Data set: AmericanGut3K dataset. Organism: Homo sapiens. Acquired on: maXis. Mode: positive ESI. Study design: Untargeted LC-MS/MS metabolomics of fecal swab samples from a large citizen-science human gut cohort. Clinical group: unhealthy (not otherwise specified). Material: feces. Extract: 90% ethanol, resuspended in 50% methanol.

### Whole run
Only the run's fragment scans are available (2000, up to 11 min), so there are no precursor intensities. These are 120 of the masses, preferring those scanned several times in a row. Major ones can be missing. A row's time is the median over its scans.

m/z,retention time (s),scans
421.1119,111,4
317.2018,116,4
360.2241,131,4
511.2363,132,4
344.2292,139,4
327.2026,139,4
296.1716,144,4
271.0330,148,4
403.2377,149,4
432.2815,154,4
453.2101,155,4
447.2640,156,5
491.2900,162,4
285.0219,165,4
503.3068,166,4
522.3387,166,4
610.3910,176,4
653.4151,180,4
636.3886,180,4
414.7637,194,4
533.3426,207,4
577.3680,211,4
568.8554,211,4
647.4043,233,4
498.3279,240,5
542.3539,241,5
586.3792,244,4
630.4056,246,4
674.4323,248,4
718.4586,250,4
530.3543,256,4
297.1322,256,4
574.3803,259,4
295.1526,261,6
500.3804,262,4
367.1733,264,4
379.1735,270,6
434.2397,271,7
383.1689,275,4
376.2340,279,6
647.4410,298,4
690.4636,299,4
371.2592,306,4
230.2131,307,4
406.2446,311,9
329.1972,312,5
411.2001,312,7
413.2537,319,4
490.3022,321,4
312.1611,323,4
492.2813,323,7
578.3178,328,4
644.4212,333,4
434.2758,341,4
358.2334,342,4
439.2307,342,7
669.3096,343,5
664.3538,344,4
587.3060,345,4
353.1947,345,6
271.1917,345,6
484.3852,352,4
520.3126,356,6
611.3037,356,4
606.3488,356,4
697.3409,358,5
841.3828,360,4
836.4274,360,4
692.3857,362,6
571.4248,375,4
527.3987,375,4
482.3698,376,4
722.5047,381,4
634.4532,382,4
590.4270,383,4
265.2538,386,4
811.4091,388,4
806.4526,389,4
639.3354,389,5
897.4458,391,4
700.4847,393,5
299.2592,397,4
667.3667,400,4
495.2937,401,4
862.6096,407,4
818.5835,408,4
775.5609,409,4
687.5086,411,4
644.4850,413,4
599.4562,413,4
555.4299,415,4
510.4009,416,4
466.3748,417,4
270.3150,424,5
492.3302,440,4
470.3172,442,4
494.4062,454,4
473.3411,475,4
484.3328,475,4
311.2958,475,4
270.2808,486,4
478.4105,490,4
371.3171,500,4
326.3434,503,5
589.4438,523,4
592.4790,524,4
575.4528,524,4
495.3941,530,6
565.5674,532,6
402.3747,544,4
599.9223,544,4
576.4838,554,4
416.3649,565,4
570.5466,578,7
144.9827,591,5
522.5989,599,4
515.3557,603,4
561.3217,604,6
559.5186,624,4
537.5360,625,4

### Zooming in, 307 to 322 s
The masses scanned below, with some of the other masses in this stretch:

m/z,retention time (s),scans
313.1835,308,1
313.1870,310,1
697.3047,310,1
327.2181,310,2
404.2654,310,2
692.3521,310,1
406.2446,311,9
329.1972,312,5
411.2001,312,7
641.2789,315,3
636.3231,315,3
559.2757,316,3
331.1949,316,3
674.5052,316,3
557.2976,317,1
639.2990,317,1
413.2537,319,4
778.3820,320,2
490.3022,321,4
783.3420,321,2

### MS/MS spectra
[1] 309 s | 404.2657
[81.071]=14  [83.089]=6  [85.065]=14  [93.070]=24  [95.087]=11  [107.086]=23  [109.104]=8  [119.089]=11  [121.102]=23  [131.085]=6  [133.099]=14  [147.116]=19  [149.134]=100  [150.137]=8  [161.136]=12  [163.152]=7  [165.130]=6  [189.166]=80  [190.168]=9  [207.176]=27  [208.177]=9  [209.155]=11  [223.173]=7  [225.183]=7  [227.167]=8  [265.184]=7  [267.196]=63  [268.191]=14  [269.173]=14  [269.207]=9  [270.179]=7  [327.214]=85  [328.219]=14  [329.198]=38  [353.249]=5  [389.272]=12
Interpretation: Ion formula probably C20H38NO7+. A better scan would help confirm this.

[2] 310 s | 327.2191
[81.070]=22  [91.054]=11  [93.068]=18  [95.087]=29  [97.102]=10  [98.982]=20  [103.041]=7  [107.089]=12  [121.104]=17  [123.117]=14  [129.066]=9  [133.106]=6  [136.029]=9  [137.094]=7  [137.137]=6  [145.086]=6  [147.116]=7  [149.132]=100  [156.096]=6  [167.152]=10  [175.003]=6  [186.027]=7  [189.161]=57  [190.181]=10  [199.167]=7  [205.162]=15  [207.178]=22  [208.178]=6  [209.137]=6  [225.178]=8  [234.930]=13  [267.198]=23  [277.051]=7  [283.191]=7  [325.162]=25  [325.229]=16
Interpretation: Mass differences fit C2H4O2 to 267.198. Small ions: 149.132 C11H17+, 147.116 C11H15+, 123.117 C9H15+, 97.102 C7H13+, 91.054 C7H7+, 81.070 C6H9+.

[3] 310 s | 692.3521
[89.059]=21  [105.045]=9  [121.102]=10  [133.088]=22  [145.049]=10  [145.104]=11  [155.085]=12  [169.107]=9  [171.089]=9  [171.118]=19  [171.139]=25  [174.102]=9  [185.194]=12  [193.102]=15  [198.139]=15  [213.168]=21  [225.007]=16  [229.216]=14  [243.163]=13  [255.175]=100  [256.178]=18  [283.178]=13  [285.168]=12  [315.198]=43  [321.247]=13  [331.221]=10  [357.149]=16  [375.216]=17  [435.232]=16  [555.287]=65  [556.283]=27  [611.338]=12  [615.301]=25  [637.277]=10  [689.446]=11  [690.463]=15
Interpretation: Ion formula probably C32H54NO15+. Another ion of the same compound would help confirm this. (p = 0.57).
Assigned peaks: 615.301: C30H47O13+ loss of C2H7NO2 | 375.216: C22H31O5+ | 357.149: C24H21O3+ | 315.198: C23H25N+• | 285.168: C15H25O5+ | 283.178: C15H25NO4+• | 255.175: C18H23O+ | 229.216: C14H29O2+ | 198.139: C15H18+• | 193.102: C15H13+ | 171.139: C10H19O2+ | 155.085: C12H11+ | 145.049: C6H9O4+ | 89.059: C4H9O2+

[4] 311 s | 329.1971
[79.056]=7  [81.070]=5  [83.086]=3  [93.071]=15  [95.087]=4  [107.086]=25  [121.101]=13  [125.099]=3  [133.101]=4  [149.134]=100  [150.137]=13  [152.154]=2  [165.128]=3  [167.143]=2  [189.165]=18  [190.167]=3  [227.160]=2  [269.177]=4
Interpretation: Ion formula C17H29O6+; adduct and structure open. A better scan would help confirm this.

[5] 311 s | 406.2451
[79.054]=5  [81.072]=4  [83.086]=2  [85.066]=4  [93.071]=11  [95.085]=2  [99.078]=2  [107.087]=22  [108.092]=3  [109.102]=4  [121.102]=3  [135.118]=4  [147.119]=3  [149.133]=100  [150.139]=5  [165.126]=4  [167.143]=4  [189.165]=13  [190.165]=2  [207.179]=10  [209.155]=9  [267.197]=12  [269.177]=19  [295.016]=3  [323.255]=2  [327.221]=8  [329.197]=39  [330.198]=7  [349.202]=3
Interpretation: Ion formula probably C19H36NO8+. A better scan would help confirm this.

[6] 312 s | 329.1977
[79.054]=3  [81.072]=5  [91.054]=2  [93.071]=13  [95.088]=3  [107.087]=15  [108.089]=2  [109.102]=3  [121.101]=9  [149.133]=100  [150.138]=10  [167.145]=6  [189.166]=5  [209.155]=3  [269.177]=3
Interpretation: Ion formula probably C17H29O6+. A better scan would help confirm this.

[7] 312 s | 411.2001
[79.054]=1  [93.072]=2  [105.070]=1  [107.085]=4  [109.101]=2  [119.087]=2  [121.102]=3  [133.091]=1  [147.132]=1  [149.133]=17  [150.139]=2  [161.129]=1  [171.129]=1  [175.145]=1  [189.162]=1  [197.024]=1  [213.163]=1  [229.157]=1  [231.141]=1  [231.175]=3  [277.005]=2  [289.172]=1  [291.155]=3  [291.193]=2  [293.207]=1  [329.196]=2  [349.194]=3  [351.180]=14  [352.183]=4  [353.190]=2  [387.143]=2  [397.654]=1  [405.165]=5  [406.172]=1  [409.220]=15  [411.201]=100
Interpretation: Ion formula C19H32NaO8+; adduct and structure open. A better scan would help confirm this.

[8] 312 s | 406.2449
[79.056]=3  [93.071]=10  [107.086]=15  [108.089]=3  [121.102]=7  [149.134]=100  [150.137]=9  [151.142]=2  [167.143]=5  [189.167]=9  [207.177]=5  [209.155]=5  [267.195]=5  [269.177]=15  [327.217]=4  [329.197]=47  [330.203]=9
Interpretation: Ion formula probably C19H36NO8+. A better scan would help confirm this.

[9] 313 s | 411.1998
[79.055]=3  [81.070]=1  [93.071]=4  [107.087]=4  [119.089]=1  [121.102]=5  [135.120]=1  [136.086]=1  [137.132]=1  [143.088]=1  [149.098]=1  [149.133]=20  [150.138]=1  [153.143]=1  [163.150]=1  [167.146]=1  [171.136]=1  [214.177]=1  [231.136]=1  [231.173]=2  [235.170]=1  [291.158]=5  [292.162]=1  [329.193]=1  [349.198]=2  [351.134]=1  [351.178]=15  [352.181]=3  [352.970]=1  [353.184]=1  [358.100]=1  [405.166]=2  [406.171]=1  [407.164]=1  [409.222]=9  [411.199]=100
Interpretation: Ion formula probably C19H32NaO8+. A better scan would help confirm this.

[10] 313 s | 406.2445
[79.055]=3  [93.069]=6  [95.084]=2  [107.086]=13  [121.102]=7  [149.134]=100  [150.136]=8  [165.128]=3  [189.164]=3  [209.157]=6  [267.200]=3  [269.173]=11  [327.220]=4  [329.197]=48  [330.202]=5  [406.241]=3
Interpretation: C19H36NO8+; most likely C19H32O8 as [M+NH4]+. No structure assigned.

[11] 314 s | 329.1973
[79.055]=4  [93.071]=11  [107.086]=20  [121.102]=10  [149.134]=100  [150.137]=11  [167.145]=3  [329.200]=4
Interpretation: Ion formula C17H29O6+; adduct and structure open. A better scan would help confirm this.

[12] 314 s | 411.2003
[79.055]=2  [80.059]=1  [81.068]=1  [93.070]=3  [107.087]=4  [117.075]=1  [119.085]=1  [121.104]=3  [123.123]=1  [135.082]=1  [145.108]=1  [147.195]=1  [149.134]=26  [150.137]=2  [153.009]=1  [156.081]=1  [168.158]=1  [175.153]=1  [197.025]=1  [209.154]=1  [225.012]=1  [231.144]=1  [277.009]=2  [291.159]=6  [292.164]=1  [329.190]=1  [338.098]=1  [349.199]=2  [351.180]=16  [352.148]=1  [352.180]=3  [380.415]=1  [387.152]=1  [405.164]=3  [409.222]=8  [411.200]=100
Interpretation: Appears at about the same time as scan 10, and the two masses fit one molecule, C19H32O8, as [M+NH4]+ there and [M+Na]+ here. The ion is then C19H32NaO8+.

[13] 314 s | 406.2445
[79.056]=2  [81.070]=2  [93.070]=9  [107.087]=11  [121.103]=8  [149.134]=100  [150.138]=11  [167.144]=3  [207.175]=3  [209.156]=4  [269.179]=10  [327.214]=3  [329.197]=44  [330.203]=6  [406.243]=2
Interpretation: Ion formula probably C19H36NO8+. A better scan would help confirm this.

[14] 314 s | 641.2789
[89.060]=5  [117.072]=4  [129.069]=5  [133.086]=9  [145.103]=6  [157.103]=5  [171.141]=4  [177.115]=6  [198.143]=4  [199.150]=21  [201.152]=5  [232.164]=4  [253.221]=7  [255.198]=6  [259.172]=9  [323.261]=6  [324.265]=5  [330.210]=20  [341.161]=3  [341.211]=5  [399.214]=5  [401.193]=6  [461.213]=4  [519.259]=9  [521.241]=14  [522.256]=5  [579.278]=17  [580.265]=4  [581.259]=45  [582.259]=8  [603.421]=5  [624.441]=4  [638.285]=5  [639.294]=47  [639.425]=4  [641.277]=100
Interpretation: Mass differences fit C2H4O2 to 581.259. Small ions: 129.069 C10H9+, 89.060 C4H9O2+.

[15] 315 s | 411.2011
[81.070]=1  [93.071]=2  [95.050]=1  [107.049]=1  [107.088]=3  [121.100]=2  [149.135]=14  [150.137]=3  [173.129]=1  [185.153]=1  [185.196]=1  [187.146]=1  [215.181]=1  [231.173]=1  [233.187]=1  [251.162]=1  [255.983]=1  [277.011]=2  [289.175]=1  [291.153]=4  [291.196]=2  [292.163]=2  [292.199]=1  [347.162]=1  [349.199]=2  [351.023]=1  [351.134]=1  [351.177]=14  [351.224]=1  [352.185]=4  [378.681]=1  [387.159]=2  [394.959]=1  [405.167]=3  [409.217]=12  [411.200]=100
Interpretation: Elutes with scan 10, and the two masses fit one molecule, C19H32O8, as [M+NH4]+ there and [M+Na]+ here. The ion is then C19H32NaO8+.

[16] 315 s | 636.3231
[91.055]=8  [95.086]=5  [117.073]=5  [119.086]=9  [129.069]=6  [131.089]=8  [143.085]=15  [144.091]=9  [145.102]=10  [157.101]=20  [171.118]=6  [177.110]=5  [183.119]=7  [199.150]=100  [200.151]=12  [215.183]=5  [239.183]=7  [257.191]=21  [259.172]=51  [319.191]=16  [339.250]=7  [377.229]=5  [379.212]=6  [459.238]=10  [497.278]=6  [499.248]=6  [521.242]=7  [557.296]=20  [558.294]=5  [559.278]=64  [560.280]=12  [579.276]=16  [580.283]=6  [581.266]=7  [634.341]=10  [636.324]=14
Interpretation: Small ions: 157.101 C12H13+, 143.085 C11H11+, 129.069 C10H9+, 119.086 C9H11+, 95.086 C7H11+.

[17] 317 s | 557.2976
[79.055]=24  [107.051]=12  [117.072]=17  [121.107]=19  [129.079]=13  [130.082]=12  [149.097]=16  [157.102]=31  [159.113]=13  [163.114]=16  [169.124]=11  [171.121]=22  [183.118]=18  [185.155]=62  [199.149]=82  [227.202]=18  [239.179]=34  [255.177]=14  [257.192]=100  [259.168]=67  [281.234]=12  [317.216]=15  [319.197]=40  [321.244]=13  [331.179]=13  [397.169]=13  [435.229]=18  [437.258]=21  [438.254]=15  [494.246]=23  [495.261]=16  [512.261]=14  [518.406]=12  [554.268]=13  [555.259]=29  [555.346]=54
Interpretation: Level 4: C35H39F2N2O2+.
Assigned peaks: 512.261: C33H34F2N2O+• | 495.261: C33H33F2N2+ loss of C2H6O2 | 494.246: C33H33FNO2+ loss of C2H6FN | 438.254: C31H34O2+• | 435.229: C31H31O2+ | 319.197: C19H25F2N2+ | 259.168: C17H23O2+ | 257.192: C15H26FO2+ | 255.177: C15H23F2N+• | 159.113: C7H15N2O2+ | 157.102: C9H14FO+ | 149.097: C7H14FO2+

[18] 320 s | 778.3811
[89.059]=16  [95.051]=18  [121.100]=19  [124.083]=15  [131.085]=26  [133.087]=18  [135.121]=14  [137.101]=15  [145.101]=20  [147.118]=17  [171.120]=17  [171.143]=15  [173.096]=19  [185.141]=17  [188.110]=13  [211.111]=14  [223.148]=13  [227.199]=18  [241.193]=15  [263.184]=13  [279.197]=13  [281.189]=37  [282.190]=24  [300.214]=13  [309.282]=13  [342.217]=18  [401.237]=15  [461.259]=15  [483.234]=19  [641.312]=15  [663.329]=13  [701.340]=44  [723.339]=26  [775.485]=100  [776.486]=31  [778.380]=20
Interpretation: Ion formula probably C36H60NO17+. Another ion of the same compound would help confirm this. (p = 0.60).
Assigned peaks: 778.380: precursor | 723.339: C33H55O17+ loss of C3H5N | 701.340: C34H53O15+ loss of C2H7NO2 | 641.312: C32H49O13+ | 461.259: C19H41O12+ | 401.237: C17H37O10+ | 342.217: C22H30O3+• | 282.190: C12H28NO6+ | 281.189: C20H25O+ | 279.197: C20H25N+• | 263.184: C13H27O5+ | 227.199: C14H27O2+ | 223.148: C17H19+ | 211.111: C15H15O+ | 173.096: C12H13O+ | 145.101: C11H13+ | 131.085: C10H11+ | 121.100: C9H13+ | 89.059: C4H9O2+

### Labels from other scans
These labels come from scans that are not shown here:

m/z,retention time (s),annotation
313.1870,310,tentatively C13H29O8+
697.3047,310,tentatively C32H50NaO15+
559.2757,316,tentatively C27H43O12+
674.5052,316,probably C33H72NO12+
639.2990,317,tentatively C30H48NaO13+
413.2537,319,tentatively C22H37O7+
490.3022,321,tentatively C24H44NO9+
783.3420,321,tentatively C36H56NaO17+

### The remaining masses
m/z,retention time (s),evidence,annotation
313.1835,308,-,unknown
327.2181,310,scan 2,unknown
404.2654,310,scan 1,tentatively C20H38NO7+
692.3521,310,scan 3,tentatively C32H54NO15+
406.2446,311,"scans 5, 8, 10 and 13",probably C19H32O8 [M+NH4]+
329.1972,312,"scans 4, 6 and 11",probably C17H29O6+
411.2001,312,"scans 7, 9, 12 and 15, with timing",probably [M+Na]+ of the molecule that gives 406.2446 (C19H32O8)
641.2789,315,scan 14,unknown
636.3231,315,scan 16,unknown
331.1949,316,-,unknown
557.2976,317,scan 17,C35H39F2N2O2+
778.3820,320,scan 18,tentatively C36H60NO17+

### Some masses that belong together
- At 311 s, 2 masses probably come from one molecule, C19H32O8: 406.2446 [M+NH4]+ and 411.2001 [M+Na]+.